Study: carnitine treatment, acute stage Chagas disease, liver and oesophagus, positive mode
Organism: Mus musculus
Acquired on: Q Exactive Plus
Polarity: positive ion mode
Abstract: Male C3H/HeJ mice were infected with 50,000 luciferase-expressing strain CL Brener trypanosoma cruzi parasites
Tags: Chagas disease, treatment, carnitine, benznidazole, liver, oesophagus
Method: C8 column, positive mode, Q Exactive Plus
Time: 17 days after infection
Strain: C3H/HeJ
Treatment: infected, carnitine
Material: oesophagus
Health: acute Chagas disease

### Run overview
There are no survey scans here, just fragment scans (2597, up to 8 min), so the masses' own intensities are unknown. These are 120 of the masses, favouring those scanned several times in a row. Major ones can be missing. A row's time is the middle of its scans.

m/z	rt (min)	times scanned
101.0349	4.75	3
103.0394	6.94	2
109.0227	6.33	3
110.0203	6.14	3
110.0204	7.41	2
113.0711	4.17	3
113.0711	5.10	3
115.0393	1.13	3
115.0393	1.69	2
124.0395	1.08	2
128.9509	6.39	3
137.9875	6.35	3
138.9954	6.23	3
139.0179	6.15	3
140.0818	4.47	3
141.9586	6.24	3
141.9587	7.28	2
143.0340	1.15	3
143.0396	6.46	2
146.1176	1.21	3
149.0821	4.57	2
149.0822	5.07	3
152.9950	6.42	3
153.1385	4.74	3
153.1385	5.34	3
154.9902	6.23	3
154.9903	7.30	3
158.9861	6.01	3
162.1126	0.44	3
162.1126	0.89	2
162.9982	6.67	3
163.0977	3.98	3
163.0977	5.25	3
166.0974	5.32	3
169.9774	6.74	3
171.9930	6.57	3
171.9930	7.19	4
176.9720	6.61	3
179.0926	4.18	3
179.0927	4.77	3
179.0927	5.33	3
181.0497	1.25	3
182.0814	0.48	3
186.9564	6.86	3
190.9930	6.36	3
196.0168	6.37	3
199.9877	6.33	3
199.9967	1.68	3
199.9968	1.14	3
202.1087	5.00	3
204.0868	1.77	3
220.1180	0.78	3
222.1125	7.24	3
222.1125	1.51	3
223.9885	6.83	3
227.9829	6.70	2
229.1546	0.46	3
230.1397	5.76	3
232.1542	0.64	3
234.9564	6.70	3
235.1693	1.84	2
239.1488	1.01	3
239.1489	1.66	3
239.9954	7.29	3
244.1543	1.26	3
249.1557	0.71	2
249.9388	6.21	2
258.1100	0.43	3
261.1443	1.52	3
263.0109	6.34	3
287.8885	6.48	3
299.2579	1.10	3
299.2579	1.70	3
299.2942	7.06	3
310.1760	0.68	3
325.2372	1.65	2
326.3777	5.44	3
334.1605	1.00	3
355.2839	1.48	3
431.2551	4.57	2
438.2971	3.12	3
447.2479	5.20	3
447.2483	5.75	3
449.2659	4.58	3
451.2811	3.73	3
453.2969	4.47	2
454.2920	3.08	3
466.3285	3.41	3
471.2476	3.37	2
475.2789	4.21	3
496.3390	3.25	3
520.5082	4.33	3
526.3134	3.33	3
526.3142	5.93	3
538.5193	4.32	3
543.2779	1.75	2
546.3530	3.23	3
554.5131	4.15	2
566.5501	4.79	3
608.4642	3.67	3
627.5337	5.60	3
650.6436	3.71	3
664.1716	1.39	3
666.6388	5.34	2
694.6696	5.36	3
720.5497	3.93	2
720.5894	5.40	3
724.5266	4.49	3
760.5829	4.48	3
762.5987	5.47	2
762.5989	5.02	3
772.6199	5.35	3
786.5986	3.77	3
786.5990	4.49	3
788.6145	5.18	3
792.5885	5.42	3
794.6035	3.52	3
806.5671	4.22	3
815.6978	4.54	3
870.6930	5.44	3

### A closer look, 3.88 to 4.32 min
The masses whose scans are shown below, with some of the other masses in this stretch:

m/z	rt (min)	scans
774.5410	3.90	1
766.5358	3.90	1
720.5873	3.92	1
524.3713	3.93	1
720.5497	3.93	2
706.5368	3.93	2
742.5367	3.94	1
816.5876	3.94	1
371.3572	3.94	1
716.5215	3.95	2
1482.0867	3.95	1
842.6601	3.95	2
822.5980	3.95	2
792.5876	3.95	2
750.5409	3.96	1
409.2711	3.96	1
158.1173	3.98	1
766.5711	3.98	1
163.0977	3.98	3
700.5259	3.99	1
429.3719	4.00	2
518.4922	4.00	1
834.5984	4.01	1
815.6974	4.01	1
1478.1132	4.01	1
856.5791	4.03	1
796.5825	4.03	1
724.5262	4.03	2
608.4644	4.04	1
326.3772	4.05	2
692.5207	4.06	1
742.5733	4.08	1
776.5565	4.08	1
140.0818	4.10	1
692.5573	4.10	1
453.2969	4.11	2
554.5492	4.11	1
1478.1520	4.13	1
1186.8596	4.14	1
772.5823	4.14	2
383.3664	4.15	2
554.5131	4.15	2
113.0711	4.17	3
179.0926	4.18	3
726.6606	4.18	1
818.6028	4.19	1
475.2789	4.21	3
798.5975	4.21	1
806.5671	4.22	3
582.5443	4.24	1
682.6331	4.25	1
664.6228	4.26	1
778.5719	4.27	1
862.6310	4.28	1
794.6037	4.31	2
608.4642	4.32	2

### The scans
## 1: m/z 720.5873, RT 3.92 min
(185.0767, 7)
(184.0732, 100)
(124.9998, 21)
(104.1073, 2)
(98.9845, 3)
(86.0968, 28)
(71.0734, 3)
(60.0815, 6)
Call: Lipid: PC O-32:0 (C40H82NO7P, [M+H]+).
Assigned peaks:
  60.0815 C3H10N+
  86.0968 C5H12N+
  124.9998 C2H6O4P+
  184.0732 C5H15NO4P+

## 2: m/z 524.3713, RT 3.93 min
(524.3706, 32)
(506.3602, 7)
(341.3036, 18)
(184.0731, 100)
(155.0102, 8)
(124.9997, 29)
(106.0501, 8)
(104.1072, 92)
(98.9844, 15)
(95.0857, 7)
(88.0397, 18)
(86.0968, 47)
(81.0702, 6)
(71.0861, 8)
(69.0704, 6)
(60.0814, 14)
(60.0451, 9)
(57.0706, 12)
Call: Fragments are those of a lysophosphatidylcholine. Mass fits LPC 18:0, C26H54NO7P, as [M+H]+.
Assigned peaks:
  57.0706 C4H9+
  60.0451 C2H6NO+
  60.0814 C3H10N+
  69.0704 C5H9+
  71.0861 C5H11+
  81.0702 C6H9+
  86.0968 C5H12N+
  88.0397 C3H6NO2+
  95.0857 C7H11+
  98.9844 H4O4P+
  104.1072 C5H14NO+
  106.0501 C3H8NO3+
  124.9997 C2H6O4P+
  155.0102 C3H8O5P+
  184.0731 C5H15NO4P+
  506.3602 C26H53NO6P+
  524.3706 C26H55NO7P+ (precursor)

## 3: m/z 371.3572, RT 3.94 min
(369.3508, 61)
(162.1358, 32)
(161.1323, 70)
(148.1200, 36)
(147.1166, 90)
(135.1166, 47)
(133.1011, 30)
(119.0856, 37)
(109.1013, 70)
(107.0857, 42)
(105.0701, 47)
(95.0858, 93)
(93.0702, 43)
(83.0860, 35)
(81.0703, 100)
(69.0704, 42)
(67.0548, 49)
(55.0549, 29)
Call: Tentative composition C27H45+. What was isolated is the M+2 isotope of that ion.

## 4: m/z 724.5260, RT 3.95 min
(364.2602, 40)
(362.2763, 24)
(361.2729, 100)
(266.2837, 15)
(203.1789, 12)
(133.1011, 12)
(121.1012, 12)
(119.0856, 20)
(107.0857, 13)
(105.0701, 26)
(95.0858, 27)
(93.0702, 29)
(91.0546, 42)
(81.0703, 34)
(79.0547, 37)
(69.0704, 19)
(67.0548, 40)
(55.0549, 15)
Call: Ion formula C41H75NO7P+; adduct and structure open. Class: Glycerophospholipids.
Assigned peaks:
  55.0549 C4H7+
  67.0548 C5H7+
  69.0704 C5H9+
  79.0547 C6H7+
  81.0703 C6H9+
  91.0546 C7H7+
  93.0702 C7H9+
  95.0858 C7H11+
  105.0701 C8H9+
  107.0857 C8H11+
  119.0856 C9H11+
  121.1012 C9H13+
  133.1011 C10H13+
  203.1789 C15H23+
  266.2837 C18H36N+
  361.2729 C23H37O3+
  364.2602 C18H39NO4P+

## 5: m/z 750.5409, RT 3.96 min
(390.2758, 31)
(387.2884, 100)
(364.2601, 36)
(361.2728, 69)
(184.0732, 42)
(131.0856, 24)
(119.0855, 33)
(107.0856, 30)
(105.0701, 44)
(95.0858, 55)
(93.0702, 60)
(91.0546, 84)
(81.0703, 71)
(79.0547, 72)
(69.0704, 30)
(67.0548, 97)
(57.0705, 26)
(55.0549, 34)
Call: Ion formula C43H77NO7P+; adduct and structure open. Class: Glycerophospholipids.
Assigned peaks:
  55.0549 C4H7+
  57.0705 C4H9+
  67.0548 C5H7+
  69.0704 C5H9+
  79.0547 C6H7+
  81.0703 C6H9+
  91.0546 C7H7+
  93.0702 C7H9+
  95.0858 C7H11+
  105.0701 C8H9+
  107.0856 C8H11+
  119.0855 C9H11+
  131.0856 C10H11+
  184.0732 C5H15NO4P+
  361.2728 C23H37O3+
  364.2601 C18H39NO4P+
  387.2884 C25H39O3+
  390.2758 C20H41NO4P+

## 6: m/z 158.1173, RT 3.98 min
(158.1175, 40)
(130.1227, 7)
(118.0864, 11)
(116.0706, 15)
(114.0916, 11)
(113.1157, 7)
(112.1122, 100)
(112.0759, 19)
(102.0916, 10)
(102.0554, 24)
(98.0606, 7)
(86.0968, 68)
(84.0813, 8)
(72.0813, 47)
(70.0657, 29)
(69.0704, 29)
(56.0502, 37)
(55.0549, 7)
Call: Ion C8H16NO2+, likely [M+H]+ of C8H15NO2; structure open.
Ranked candidates for C8H15NO2 [M+H]+:
  2-(ethenylamino)-4-methylpentanoic acid, C=CNC(CC(C)C)C(=O)O, p=13%
  2-methyl-4-(2-methylpropyl)-1,3-oxazolidin-5-one, CC(C)CC1NC(C)OC1=O, p=4%
  other, p=83%
Assigned peaks:
  55.0549 C4H7+
  56.0502 C3H6N+
  69.0704 C5H9+
  70.0657 C4H8N+
  72.0813 C4H10N+
  84.0813 C5H10N+
  86.0968 C5H12N+
  98.0606 C5H8NO+
  102.0554 C4H8NO2+
  102.0916 C5H12NO+
  112.0759 C6H10NO+
  112.1122 C7H14N+
  114.0916 C6H12NO+
  116.0706 C5H10NO2+
  118.0864 C5H12NO2+
  130.1227 C7H16NO+
  158.1175 C8H16NO2+ (precursor)

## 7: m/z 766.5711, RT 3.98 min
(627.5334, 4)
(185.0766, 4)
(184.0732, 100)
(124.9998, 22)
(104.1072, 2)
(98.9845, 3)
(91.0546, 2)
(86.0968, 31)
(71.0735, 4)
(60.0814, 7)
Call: [M+H]+ of PC O-36:5, C44H80NO7P (rule-based lipid annotation). Only the total of carbons and double bonds is known.
Assigned peaks:
  60.0814 C3H10N+
  86.0968 C5H12N+
  124.9998 C2H6O4P+
  184.0732 C5H15NO4P+

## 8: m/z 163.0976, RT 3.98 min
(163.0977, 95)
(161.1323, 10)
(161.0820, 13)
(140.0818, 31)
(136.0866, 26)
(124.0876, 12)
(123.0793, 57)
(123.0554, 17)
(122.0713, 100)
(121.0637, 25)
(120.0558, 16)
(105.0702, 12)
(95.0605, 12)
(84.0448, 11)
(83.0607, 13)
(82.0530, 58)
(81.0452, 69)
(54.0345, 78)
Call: Ion formula C8H11N4+; adduct and structure open.
Assigned peaks:
  54.0345 C3H4N+
  81.0452 C4H5N2+
  83.0607 C4H7N2+
  95.0605 C5H7N2+
  120.0558 C6H6N3+
  121.0637 C6H7N3+•
  122.0713 C6H8N3+
  123.0793 C6H9N3+•
  124.0876 C6H10N3+
  136.0866 C7H10N3+
  163.0977 C8H11N4+ (precursor)

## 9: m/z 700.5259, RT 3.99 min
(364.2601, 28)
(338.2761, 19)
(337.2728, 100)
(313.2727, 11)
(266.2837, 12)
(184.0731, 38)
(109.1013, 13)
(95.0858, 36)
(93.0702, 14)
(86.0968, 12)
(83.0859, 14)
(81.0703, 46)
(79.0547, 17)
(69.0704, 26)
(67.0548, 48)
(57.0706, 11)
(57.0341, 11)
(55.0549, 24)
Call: Ion formula C39H75NO7P+; adduct and structure open. Class: Glycerophospholipids.
Assigned peaks:
  55.0549 C4H7+
  57.0341 C3H5O+
  57.0706 C4H9+
  67.0548 C5H7+
  69.0704 C5H9+
  79.0547 C6H7+
  81.0703 C6H9+
  83.0859 C6H11+
  86.0968 C5H12N+
  93.0702 C7H9+
  95.0858 C7H11+
  109.1013 C8H13+
  184.0731 C5H15NO4P+
  266.2837 C18H36N+
  313.2727 C19H37O3+
  337.2728 C21H37O3+
  364.2601 C18H39NO4P+

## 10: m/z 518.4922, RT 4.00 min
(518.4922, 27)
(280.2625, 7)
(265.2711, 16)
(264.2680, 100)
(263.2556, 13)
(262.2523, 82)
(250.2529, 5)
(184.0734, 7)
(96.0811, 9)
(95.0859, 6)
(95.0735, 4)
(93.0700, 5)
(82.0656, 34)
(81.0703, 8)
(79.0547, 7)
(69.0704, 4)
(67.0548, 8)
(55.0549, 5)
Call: [M+H-H2O]+ of Cer 34:2;O2, C34H65NO3 (rule-based lipid annotation). Sum composition; the individual chains are not resolved.
Assigned peaks:
  55.0549 C4H7+
  67.0548 C5H7+
  69.0704 C5H9+
  79.0547 C6H7+
  81.0703 C6H9+
  82.0656 C5H8N+
  93.0700 C7H9+
  95.0859 C7H11+
  96.0811 C6H10N+
  250.2529 C17H32N+
  262.2523 C18H32N+
  264.2680 C18H34N+
  518.4922 C34H64NO2+ (precursor)

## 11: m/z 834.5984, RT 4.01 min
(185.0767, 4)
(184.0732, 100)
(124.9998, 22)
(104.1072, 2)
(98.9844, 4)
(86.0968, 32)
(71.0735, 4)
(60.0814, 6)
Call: PC 40:6, C48H84NO8P, [M+H]+; phosphatidylcholine by its class-specific fragments.
Assigned peaks:
  60.0814 C3H10N+
  86.0968 C5H12N+
  124.9998 C2H6O4P+
  184.0732 C5H15NO4P+

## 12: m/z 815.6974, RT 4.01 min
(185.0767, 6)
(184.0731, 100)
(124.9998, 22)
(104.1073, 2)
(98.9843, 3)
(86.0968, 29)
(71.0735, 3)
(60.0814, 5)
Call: Fragments are those of a sphingomyelin. Mass fits SM 42:1;O2, C47H95N2O6P, as [M+H]+.
Assigned peaks:
  60.0814 C3H10N+
  86.0968 C5H12N+
  124.9998 C2H6O4P+
  184.0731 C5H15NO4P+

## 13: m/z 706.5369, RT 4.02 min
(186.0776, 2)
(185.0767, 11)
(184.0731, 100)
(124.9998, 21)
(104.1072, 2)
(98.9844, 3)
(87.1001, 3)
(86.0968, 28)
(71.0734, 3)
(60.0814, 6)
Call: [M+H]+ of PC 30:0, C38H76NO8P (rule-based lipid annotation).
Assigned peaks:
  60.0814 C3H10N+
  86.0968 C5H12N+
  124.9998 C2H6O4P+
  184.0731 C5H15NO4P+

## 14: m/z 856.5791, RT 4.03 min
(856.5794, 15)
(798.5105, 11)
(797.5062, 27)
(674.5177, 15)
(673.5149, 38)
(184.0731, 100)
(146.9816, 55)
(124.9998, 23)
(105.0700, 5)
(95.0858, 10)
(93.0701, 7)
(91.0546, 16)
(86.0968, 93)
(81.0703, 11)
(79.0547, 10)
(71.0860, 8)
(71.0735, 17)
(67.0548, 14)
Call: Ion formula C48H84NNaO8P+; adduct and structure open. Class: Glycerophospholipids.
Assigned peaks:
  67.0548 C5H7+
  71.0860 C5H11+
  79.0547 C6H7+
  81.0703 C6H9+
  86.0968 C5H12N+
  91.0546 C7H7+
  93.0701 C7H9+
  95.0858 C7H11+
  105.0700 C8H9+
  146.9816 C2H5NaO4P+
  856.5794 C48H84NNaO8P+ (precursor)

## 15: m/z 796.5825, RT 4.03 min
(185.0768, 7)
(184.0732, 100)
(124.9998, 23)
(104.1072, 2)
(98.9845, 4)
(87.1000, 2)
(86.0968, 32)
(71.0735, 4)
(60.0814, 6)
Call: Ion formula C45H83NO8P+; adduct and structure open. Class: Glycerophospholipids.
Assigned peaks:
  60.0814 C3H10N+
  86.0968 C5H12N+
  124.9998 C2H6O4P+
  184.0732 C5H15NO4P+

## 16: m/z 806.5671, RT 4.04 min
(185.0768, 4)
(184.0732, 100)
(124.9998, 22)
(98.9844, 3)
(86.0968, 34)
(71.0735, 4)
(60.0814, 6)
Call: Lipid: PC 38:6 (C46H80NO8P, [M+H]+).
Assigned peaks:
  60.0814 C3H10N+
  86.0968 C5H12N+
  124.9998 C2H6O4P+
  184.0732 C5H15NO4P+

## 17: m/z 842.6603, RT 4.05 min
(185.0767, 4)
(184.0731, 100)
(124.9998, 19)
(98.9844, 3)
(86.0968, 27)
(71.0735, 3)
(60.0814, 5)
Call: Fragments are those of a phosphatidylcholine. Mass fits PC 40:2, C48H92NO8P, as [M+H]+.
Assigned peaks:
  60.0814 C3H10N+
  86.0968 C5H12N+
  124.9998 C2H6O4P+
  184.0731 C5H15NO4P+

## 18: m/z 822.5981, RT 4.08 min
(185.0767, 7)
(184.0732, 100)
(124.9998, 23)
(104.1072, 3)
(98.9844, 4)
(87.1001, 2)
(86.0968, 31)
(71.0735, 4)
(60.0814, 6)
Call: Ion formula C47H85NO8P+; adduct and structure open. Class: Glycerophospholipids.
Assigned peaks:
  60.0814 C3H10N+
  86.0968 C5H12N+
  124.9998 C2H6O4P+
  184.0732 C5H15NO4P+

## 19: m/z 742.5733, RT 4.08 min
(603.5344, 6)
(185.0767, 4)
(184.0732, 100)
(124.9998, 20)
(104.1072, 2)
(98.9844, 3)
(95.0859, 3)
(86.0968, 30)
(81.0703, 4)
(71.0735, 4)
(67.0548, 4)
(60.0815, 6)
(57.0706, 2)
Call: ether phosphatidylcholine; PC O-34:3; C42H80NO7P; [M+H]+. Sum composition; the individual chains are not resolved.
Assigned peaks:
  60.0815 C3H10N+
  86.0968 C5H12N+
  124.9998 C2H6O4P+
  184.0732 C5H15NO4P+
  603.5344 C39H71O4+

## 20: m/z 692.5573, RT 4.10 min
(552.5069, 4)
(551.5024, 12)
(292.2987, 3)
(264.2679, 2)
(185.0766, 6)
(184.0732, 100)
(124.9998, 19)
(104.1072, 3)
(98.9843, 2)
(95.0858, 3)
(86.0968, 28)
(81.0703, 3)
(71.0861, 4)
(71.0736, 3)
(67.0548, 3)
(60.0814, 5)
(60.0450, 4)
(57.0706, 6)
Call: ether phosphatidylcholine; PC O-30:0; C38H78NO7P; [M+H]+.
Assigned peaks:
  57.0706 C4H9+
  60.0450 C2H6NO+
  60.0814 C3H10N+
  86.0968 C5H12N+
  124.9998 C2H6O4P+
  184.0732 C5H15NO4P+
  551.5024 C35H67O4+

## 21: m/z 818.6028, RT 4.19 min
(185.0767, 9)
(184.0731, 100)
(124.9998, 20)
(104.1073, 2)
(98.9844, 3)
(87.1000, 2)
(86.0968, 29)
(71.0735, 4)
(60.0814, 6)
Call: Level 3: PC O-40:7 | C48H84NO7P | [M+H]+. Only the total of carbons and double bonds is known.
Assigned peaks:
  60.0814 C3H10N+
  86.0968 C5H12N+
  124.9998 C2H6O4P+
  184.0731 C5H15NO4P+

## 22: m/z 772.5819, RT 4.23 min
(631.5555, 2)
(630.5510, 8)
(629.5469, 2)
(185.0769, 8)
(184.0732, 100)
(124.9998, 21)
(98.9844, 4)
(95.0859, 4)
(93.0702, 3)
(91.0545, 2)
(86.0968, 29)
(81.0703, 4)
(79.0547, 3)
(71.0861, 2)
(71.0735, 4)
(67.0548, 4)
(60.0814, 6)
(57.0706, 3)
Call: Ion formula C43H83NO8P+; adduct and structure open. Class: Glycerophospholipids.
Assigned peaks:
  60.0814 C3H10N+
  67.0548 C5H7+
  81.0703 C6H9+
  86.0968 C5H12N+
  98.9844 H4O4P+
  124.9998 C2H6O4P+
  184.0732 C5H15NO4P+

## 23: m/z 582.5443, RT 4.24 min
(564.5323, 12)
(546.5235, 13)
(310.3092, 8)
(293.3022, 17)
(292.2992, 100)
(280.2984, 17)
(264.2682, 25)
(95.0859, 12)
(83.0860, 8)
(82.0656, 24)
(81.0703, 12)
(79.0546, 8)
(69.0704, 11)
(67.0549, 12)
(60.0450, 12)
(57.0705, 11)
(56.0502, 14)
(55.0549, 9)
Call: [M+H]+ of Cer 36:1;O3, C36H71NO4.
Assigned peaks:
  55.0549 C4H7+
  56.0502 C3H6N+
  57.0705 C4H9+
  60.0450 C2H6NO+
  67.0549 C5H7+
  69.0704 C5H9+
  79.0546 C6H7+
  81.0703 C6H9+
  82.0656 C5H8N+
  83.0860 C6H11+
  95.0859 C7H11+
  264.2682 C18H34N+
  292.2992 C20H38N+
  546.5235 C36H68NO2+

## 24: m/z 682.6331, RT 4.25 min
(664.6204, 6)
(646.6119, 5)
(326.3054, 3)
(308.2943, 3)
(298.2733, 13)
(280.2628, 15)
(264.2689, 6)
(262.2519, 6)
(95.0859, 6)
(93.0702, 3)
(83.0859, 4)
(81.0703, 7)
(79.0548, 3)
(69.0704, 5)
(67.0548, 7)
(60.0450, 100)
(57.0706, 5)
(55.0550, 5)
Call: Ion C42H84NO5+, likely [M+H]+ of C42H83NO5; structure open. Class: Sphingolipids.
Assigned peaks:
  55.0550 C4H7+
  57.0706 C4H9+
  60.0450 C2H6NO+
  67.0548 C5H7+
  69.0704 C5H9+
  81.0703 C6H9+
  95.0859 C7H11+
  264.2689 C18H34N+
  280.2628 C18H34NO+
  298.2733 C18H36NO2+
  646.6119 C42H80NO3+

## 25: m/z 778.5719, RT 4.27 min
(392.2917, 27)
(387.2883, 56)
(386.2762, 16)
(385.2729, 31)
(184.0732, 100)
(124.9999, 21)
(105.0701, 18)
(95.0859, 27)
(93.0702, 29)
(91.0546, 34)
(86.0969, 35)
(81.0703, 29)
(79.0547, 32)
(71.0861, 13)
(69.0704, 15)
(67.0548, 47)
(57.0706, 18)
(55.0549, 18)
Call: Ion formula C45H81NO7P+; adduct and structure open. Class: Glycerophospholipids.
Assigned peaks:
  55.0549 C4H7+
  57.0706 C4H9+
  67.0548 C5H7+
  69.0704 C5H9+
  71.0861 C5H11+
  79.0547 C6H7+
  81.0703 C6H9+
  86.0969 C5H12N+
  91.0546 C7H7+
  93.0702 C7H9+
  95.0859 C7H11+
  105.0701 C8H9+
  124.9999 C2H6O4P+
  184.0732 C5H15NO4P+
  387.2883 C25H39O3+
  392.2917 C20H43NO4P+

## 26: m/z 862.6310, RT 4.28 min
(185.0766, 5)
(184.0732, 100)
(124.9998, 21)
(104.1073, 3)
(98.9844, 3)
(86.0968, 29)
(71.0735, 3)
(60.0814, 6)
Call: phosphatidylcholine; PC 42:6; C50H88NO8P; [M+H]+.
Assigned peaks:
  60.0814 C3H10N+
  86.0968 C5H12N+
  124.9998 C2H6O4P+
  184.0732 C5H15NO4P+

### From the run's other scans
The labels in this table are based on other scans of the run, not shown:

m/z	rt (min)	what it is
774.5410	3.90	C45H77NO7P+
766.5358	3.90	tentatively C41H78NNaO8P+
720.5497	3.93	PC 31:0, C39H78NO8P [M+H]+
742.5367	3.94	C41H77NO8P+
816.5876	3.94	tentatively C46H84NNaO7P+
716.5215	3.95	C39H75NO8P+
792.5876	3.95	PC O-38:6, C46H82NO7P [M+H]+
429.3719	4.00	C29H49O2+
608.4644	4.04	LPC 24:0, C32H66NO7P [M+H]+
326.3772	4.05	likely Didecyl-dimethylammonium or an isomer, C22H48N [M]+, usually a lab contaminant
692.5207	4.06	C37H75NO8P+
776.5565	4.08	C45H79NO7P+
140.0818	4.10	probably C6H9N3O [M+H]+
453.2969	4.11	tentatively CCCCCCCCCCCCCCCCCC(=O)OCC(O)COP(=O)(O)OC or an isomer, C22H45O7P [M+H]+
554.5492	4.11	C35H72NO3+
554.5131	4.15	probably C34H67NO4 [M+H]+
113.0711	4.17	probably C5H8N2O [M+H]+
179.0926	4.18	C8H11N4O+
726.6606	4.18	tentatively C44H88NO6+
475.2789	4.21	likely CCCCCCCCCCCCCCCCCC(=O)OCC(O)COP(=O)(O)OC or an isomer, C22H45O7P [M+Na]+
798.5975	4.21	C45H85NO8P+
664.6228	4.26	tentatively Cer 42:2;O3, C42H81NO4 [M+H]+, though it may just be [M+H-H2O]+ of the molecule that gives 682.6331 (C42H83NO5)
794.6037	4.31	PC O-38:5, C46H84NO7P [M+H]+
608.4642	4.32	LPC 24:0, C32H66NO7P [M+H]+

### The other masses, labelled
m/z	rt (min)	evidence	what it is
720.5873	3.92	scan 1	PC O-32:0, C40H82NO7P [M+H]+
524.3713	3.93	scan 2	LPC 18:0, C26H54NO7P [M+H]+
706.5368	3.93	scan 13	PC 30:0, C38H76NO8P [M+H]+
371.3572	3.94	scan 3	perhaps an isotope peak of C27H45+
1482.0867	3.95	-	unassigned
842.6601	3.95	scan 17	PC 40:2, C48H92NO8P [M+H]+
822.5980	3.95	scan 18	C47H85NO8P+
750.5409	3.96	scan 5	C43H77NO7P+
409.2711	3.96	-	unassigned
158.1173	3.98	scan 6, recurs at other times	probably C8H15NO2 [M+H]+ (perhaps background, or a peak's tail)
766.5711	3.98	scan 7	PC O-36:5, C44H80NO7P [M+H]+
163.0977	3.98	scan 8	C8H11N4+
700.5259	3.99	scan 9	C39H75NO7P+
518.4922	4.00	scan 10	Cer 34:2;O2, C34H65NO3 [M+H-H2O]+
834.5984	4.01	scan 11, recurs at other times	PC 40:6, C48H84NO8P [M+H]+ (perhaps background, or a peak's tail)
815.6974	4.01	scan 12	SM 42:1;O2, C47H95N2O6P [M+H]+
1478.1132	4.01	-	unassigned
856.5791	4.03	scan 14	C48H84NNaO8P+
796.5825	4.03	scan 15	C45H83NO8P+
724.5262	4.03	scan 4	C41H75NO7P+
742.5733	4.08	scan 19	PC O-34:3, C42H80NO7P [M+H]+
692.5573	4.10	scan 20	PC O-30:0, C38H78NO7P [M+H]+
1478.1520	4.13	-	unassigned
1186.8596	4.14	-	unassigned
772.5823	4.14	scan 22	C43H83NO8P+
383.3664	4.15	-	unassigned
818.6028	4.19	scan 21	PC O-40:7, C48H84NO7P [M+H]+
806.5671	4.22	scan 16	PC 38:6, C46H80NO8P [M+H]+
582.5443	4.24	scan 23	Cer 36:1;O3, C36H71NO4 [M+H]+
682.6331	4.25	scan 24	probably C42H83NO5 [M+H]+
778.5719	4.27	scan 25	C45H81NO7P+
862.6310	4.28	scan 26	PC 42:6, C50H88NO8P [M+H]+